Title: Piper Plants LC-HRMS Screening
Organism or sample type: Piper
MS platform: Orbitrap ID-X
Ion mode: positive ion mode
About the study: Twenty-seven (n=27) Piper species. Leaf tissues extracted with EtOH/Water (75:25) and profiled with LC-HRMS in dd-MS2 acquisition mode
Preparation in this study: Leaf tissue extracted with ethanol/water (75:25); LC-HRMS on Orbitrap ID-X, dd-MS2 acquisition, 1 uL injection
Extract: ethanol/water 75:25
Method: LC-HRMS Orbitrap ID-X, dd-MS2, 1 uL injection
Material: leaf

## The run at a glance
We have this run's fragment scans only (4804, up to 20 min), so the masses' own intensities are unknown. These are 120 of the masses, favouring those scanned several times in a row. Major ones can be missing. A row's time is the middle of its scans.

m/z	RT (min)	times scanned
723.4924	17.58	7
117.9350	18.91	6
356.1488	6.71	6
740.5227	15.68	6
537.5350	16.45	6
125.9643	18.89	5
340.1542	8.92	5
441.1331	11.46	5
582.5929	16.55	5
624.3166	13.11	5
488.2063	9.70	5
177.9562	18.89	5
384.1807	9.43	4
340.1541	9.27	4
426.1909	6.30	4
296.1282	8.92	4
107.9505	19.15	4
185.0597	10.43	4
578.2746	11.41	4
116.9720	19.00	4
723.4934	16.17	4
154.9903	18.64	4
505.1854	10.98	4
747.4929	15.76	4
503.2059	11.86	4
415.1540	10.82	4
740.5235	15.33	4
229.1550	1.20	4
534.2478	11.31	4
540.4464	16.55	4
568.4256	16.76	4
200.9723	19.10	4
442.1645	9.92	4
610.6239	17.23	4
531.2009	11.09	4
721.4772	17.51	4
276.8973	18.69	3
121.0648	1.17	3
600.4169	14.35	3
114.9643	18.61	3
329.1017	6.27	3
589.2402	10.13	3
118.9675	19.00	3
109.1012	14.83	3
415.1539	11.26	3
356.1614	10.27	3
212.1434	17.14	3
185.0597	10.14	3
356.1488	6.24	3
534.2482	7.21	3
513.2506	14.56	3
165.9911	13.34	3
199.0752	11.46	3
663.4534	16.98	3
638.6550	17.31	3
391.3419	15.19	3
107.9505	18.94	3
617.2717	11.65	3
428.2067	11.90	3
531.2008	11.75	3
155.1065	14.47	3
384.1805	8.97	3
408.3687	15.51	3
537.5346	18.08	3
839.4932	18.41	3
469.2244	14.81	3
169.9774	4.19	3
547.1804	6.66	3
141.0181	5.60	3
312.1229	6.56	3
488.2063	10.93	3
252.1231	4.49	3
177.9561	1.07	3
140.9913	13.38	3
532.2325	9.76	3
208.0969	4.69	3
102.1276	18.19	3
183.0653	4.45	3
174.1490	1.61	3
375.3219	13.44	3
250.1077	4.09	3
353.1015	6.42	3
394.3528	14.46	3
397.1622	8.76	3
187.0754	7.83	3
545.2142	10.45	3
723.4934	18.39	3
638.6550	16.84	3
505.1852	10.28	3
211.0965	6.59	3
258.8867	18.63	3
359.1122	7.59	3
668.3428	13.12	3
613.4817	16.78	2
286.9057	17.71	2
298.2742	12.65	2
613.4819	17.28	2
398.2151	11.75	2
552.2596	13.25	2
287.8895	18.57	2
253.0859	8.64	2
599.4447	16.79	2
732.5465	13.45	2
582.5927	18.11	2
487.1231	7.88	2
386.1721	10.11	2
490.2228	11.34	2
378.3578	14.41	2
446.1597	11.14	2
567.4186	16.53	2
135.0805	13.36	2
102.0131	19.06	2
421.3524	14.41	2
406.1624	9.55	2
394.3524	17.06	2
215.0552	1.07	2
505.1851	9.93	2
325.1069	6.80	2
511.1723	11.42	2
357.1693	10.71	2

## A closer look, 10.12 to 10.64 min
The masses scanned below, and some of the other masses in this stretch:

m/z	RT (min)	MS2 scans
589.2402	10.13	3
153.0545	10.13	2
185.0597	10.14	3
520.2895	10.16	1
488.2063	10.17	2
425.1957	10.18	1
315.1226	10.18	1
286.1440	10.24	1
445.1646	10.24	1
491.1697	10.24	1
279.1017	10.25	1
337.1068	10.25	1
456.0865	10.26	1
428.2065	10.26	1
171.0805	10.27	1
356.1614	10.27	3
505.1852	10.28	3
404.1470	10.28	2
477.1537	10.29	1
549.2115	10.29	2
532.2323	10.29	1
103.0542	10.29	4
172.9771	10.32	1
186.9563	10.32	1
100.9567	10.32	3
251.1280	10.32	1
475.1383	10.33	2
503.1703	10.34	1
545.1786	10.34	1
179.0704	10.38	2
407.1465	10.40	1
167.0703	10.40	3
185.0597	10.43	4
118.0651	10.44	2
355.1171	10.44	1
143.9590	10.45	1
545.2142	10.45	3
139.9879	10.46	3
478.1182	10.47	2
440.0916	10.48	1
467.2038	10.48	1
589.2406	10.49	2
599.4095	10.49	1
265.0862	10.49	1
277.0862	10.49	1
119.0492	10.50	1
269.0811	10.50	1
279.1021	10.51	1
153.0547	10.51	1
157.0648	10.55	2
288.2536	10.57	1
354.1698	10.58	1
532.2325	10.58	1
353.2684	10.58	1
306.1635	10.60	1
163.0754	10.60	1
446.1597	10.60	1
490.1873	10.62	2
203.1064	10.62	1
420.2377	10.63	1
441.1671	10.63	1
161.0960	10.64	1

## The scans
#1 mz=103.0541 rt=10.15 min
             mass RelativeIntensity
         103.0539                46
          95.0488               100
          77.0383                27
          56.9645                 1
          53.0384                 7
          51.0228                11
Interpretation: Ion formula C8H7+; adduct and structure open. Much of the strong signal is not assigned to this ion.

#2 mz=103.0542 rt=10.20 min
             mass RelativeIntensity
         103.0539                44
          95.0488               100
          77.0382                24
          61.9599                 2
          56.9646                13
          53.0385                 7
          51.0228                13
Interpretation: Ion formula C8H7+; adduct and structure open. Much of the strong signal is not assigned to this ion.

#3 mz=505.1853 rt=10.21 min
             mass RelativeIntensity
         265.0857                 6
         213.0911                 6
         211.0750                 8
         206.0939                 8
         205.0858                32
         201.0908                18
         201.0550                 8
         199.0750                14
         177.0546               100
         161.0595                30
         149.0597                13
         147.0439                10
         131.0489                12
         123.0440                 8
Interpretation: Formula candidates: C29H29O8+ 0.87. The first would be C29H28O8 as [M+H]+. If C29H29O8+: assigned ions: 265.0857 C17H13O3+, 213.0911 C14H13O2+, 211.0750 C14H11O2+, 205.0858 C12H13O3+, 201.0908 C13H13O2+, 201.0550 C12H9O3+, 199.0750 C13H11O2+, 177.0546 C10H9O3+, 161.0595 C10H9O2+, 149.0597 C9H9O2+, 147.0439 C9H7O2+, 131.0489 C9H7O+, 123.0440 C7H7O2+.

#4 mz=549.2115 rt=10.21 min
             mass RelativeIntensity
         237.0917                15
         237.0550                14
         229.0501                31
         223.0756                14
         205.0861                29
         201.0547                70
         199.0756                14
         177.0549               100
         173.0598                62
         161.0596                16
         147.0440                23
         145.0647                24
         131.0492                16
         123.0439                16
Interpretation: Tentative composition C31H33O9+.
Annotated peaks:
- 237.0550 = C15H9O3+
- 223.0756 = C15H11O2+
- 205.0861 = C12H13O3+
- 201.0547 = C12H9O3+
- 199.0756 = C13H11O2+
- 177.0549 = C10H9O3+
- 173.0598 = C11H9O2+
- 161.0596 = C10H9O2+
- 147.0440 = C9H7O2+
- 145.0647 = C10H9O+
- 131.0492 = C9H7O+
- 123.0439 = C7H7O2+

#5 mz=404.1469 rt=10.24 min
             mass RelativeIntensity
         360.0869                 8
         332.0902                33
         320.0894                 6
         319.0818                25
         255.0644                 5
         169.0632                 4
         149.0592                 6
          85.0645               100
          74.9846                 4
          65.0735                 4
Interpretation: By mass alone: 85.0645 C5H9O+. Formula candidates: C22H23NNaO5+ 0.33.

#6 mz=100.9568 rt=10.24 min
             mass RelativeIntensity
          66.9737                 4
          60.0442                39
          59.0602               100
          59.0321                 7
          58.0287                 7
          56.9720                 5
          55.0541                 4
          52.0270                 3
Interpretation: Not annotated.

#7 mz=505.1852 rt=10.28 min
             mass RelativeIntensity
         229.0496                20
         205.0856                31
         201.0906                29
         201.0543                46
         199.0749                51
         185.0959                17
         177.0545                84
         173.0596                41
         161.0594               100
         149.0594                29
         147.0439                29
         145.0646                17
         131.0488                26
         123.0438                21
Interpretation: Formula candidates: C29H29O8+ 0.82. The first would be C29H28O8 as [M+H]+. If C29H29O8+: assigned ions: 229.0496 C13H9O4+, 205.0856 C12H13O3+, 201.0906 C13H13O2+, 201.0543 C12H9O3+, 199.0749 C13H11O2+, 185.0959 C13H13O+, 177.0545 C10H9O3+, 173.0596 C11H9O2+, 161.0594 C10H9O2+, 149.0594 C9H9O2+, 147.0439 C9H7O2+, 145.0646 C10H9O+, 131.0488 C9H7O+, 123.0438 C7H7O2+.

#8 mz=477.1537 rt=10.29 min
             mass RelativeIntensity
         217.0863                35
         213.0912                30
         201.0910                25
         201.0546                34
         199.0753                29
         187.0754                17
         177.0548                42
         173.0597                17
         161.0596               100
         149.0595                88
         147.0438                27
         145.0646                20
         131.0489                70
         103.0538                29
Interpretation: C27H25O8+; most likely C27H24O8 as [M+H]+. No structure assigned.
Annotated peaks:
- 217.0863 = C13H13O3+
- 213.0912 = C14H13O2+
- 201.0910 = C13H13O2+
- 201.0546 = C12H9O3+
- 199.0753 = C13H11O2+
- 187.0754 = C12H11O2+
- 177.0548 = C10H9O3+
- 173.0597 = C11H9O2+
- 161.0596 = C10H9O2+
- 149.0595 = C9H9O2+
- 147.0438 = C9H7O2+
- 145.0646 = C10H9O+
- 131.0489 = C9H7O+
- 103.0538 = C8H7+

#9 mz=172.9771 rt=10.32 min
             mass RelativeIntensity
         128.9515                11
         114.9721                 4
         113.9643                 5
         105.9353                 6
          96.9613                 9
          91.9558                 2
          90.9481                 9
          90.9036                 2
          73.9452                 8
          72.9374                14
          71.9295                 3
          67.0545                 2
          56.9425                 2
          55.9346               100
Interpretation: Reads as inorganic or metal-containing ion.

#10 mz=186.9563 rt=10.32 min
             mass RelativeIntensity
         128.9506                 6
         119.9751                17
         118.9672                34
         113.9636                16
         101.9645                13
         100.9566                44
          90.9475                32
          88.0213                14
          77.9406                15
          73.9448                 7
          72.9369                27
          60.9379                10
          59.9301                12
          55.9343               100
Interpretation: Reads as inorganic or metal-containing ion.

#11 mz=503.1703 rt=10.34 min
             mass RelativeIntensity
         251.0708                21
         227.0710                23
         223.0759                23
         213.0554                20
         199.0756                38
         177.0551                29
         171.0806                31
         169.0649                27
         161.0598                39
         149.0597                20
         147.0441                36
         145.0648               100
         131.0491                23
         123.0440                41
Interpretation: By mass alone: 123.0440 C7H7O2+.

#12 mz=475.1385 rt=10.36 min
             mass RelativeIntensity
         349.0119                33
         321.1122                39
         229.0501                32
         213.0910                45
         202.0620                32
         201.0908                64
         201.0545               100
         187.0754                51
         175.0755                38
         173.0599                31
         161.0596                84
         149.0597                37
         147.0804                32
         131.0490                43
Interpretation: Tentative composition C27H23O8+.
Annotated peaks:
- 321.1122 = C20H17O4+
- 213.0910 = C14H13O2+
- 202.0620 = C12H10O3+•
- 201.0908 = C13H13O2+
- 201.0545 = C12H9O3+
- 187.0754 = C12H11O2+
- 175.0755 = C11H11O2+
- 173.0599 = C11H9O2+
- 161.0596 = C10H9O2+
- 149.0597 = C9H9O2+
- 147.0804 = C10H11O+
- 131.0490 = C9H7O+

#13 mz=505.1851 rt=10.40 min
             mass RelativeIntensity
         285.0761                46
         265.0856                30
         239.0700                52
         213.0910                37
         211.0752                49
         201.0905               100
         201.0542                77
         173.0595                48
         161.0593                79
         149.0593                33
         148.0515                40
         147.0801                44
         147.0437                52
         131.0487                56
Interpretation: Formula candidates: C29H29O8+ 0.75; C21H33N2O10S+ 0.20. The first would be C29H28O8 as [M+H]+. If C29H29O8+: fragment formulas: 265.0856 C17H13O3+, 239.0700 C15H11O3+, 213.0910 C14H13O2+, 211.0752 C14H11O2+, 201.0905 C13H13O2+, 201.0542 C12H9O3+, 173.0595 C11H9O2+, 161.0593 C10H9O2+, 149.0593 C9H9O2+, 147.0801 C10H11O+, 147.0437 C9H7O2+, 131.0487 C9H7O+.

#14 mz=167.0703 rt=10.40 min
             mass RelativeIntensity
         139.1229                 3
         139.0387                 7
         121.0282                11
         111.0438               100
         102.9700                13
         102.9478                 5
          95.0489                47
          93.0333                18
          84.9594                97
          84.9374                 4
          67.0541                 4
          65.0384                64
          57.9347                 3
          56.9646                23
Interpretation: C9H11O3+; most likely C9H10O3 as [M+H]+. No structure assigned.
Annotated peaks:
- 139.0387 = C7H7O3+
- 121.0282 = C7H5O2+
- 111.0438 = C6H7O2+
- 95.0489 = C6H7O+
- 93.0333 = C6H5O+
- 67.0541 = C5H7+
- 65.0384 = C5H5+
Ranked candidates for C9H10O3 [M+H]+:
- 3-Ethoxy-4-hydroxybenzaldehyde, CCOc1cc(C=O)ccc1O, p=0.11
- something else, p=0.89

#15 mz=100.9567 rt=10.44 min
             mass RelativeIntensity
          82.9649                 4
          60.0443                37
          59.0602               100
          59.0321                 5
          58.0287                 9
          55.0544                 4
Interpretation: Not annotated.

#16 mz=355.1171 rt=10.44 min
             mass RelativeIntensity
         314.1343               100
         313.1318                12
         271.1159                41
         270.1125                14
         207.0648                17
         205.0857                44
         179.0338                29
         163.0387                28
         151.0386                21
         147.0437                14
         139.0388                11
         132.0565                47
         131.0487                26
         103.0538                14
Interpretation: Tentative composition C20H19O6+.
Annotated peaks:
- 207.0648 = C11H11O4+
- 205.0857 = C12H13O3+
- 179.0338 = C9H7O4+
- 163.0387 = C9H7O3+
- 151.0386 = C8H7O3+
- 147.0437 = C9H7O2+
- 139.0388 = C7H7O3+
- 132.0565 = C9H8O+•
- 131.0487 = C9H7O+
- 103.0538 = C8H7+

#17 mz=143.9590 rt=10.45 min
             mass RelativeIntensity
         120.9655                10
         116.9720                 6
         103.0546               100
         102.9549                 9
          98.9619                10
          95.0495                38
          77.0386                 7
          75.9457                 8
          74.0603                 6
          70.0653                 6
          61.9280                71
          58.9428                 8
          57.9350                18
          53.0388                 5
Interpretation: Reads as inorganic or metal-containing ion. This scan alone may not settle the call.

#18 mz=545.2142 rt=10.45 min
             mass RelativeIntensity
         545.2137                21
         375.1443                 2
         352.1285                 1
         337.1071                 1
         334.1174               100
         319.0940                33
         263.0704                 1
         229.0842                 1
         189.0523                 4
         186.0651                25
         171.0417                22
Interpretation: C30H34NaO8+; most likely C30H34O8 as [M+Na]+. No structure assigned.
Annotated peaks:
- 545.2137 = C30H34NaO8+ precursor
- 334.1174 = C19H19NaO4+•
- 319.0940 = C18H16NaO4+
- 189.0523 = C9H10NaO3+
- 186.0651 = C10H11NaO2+•
- 171.0417 = C9H8NaO2+

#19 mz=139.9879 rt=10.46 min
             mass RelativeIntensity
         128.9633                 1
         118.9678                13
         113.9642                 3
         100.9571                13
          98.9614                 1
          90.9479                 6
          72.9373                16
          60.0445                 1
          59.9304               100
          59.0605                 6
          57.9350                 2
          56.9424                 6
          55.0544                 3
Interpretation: Reads as inorganic or metal-containing ion.

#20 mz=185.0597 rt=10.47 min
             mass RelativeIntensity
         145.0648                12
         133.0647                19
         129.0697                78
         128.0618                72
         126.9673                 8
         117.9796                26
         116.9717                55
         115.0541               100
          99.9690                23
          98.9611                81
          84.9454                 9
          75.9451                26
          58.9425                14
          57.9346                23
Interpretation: Tentative composition C12H9O2+.

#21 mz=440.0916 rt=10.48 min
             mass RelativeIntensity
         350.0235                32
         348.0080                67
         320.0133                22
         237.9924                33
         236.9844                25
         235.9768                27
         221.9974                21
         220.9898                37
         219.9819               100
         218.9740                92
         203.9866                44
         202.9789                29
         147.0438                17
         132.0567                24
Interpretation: Reads as metal adduct ion.

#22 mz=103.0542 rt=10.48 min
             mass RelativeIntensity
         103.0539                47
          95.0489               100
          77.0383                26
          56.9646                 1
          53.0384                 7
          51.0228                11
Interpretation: Ion formula C8H7+; adduct and structure open. Much of the strong signal is not assigned to this ion.

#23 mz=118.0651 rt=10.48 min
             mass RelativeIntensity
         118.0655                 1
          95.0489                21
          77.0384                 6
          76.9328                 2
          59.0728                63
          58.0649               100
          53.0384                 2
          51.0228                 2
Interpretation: Ion formula C8H8N+; adduct and structure open.

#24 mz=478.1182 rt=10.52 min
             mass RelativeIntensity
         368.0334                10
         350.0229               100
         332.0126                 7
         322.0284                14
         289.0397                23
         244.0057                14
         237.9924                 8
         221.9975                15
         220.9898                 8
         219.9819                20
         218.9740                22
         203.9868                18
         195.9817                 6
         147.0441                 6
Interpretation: Reads as metal adduct ion.

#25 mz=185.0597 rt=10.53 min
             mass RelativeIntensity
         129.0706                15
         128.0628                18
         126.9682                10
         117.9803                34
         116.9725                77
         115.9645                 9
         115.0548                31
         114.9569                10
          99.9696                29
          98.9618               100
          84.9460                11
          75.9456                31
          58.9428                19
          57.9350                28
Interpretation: Tentative composition C12H9O2+. May be an in-source fragment. Much of the strong signal is not assigned to this ion.

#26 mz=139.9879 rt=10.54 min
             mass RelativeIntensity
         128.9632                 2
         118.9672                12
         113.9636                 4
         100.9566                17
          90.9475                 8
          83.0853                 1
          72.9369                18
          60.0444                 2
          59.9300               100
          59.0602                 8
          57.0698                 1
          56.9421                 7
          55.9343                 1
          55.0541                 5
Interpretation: Reads as inorganic or metal-containing ion.

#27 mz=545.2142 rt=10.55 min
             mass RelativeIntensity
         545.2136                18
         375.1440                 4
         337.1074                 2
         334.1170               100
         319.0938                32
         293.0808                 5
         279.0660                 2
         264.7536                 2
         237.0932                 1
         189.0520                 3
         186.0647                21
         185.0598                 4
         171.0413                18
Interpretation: C30H34NaO8+; most likely C30H34O8 as [M+Na]+. No structure assigned.
Annotated peaks:
- 545.2136 = C30H34NaO8+ precursor
- 375.1440 = C20H23O7+
- 334.1170 = C19H19NaO4+•
- 319.0938 = C18H16NaO4+
- 293.0808 = C18H13O4+
- 186.0647 = C10H11NaO2+•
- 171.0413 = C9H8NaO2+

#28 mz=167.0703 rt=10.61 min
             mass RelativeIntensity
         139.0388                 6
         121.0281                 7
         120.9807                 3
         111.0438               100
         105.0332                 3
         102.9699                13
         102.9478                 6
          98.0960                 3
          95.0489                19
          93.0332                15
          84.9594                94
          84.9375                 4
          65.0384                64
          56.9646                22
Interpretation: C9H11O3+; most likely C9H10O3 as [M+H]+. No structure assigned.
Annotated peaks:
- 139.0388 = C7H7O3+
- 121.0281 = C7H5O2+
- 111.0438 = C6H7O2+
- 95.0489 = C6H7O+
- 93.0332 = C6H5O+
- 65.0384 = C5H5+

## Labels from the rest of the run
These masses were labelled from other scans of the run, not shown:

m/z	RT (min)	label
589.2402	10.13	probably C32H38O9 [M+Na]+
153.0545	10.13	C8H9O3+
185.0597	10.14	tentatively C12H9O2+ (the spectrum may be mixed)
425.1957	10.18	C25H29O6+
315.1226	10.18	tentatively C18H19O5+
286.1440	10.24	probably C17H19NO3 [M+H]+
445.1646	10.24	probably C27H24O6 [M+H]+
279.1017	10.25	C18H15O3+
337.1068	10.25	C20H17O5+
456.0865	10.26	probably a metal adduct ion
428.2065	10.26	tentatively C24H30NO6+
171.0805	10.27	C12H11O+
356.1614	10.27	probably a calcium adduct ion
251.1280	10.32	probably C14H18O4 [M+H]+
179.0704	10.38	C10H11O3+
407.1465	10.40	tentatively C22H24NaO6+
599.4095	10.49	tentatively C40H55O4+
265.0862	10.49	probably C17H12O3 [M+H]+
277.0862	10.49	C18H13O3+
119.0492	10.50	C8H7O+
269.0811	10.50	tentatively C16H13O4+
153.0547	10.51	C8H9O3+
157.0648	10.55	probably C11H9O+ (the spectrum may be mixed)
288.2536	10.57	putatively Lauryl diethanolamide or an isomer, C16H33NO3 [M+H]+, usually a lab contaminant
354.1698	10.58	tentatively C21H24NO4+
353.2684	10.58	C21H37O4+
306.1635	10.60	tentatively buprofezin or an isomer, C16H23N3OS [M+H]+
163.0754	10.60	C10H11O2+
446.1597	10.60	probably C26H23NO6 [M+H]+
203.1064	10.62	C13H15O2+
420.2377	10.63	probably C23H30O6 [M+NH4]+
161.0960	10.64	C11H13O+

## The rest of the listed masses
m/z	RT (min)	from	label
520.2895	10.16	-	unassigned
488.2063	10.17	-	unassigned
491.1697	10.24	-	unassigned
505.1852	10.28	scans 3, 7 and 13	unassigned
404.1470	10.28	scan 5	unassigned
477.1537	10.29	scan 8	probably C27H24O8 [M+H]+
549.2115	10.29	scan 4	tentatively C31H33O9+
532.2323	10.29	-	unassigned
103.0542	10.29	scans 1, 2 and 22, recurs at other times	probably C8H7+ (the spectrum may be mixed) (perhaps background, or a peak's tail)
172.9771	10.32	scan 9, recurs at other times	probably an inorganic or metal-containing ion (perhaps background, or a peak's tail)
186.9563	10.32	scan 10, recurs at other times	probably an inorganic or metal-containing ion (perhaps background, or a peak's tail)
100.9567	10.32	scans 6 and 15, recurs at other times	unassigned (perhaps background, or a peak's tail)
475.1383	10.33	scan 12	tentatively C27H23O8+
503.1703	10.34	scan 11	unassigned
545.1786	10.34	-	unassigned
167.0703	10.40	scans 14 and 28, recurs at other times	probably C9H10O3 [M+H]+ (perhaps background, or a peak's tail)
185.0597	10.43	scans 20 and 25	tentatively C12H9O2+
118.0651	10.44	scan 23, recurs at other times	probably C8H8N+ (perhaps background, or a peak's tail)
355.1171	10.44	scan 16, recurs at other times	tentatively C20H19O6+ (perhaps background, or a peak's tail)
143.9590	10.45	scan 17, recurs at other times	probably an inorganic or metal-containing ion (perhaps background, or a peak's tail)
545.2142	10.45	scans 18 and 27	probably C30H34O8 [M+Na]+
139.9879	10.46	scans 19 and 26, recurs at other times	probably an inorganic or metal-containing ion (perhaps background, or a peak's tail)
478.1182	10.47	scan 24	probably a metal adduct ion
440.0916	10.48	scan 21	probably a metal adduct ion
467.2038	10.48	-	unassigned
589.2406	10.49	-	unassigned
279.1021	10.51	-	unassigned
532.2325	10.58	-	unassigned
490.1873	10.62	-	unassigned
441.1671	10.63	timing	probably [M+K]+ of the molecule that gives 420.2377 (C23H30O6)

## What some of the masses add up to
- At 10.63 min, 2 masses probably come from one molecule, C23H30O6: 420.2377 [M+NH4]+ and 441.1671 [M+K]+.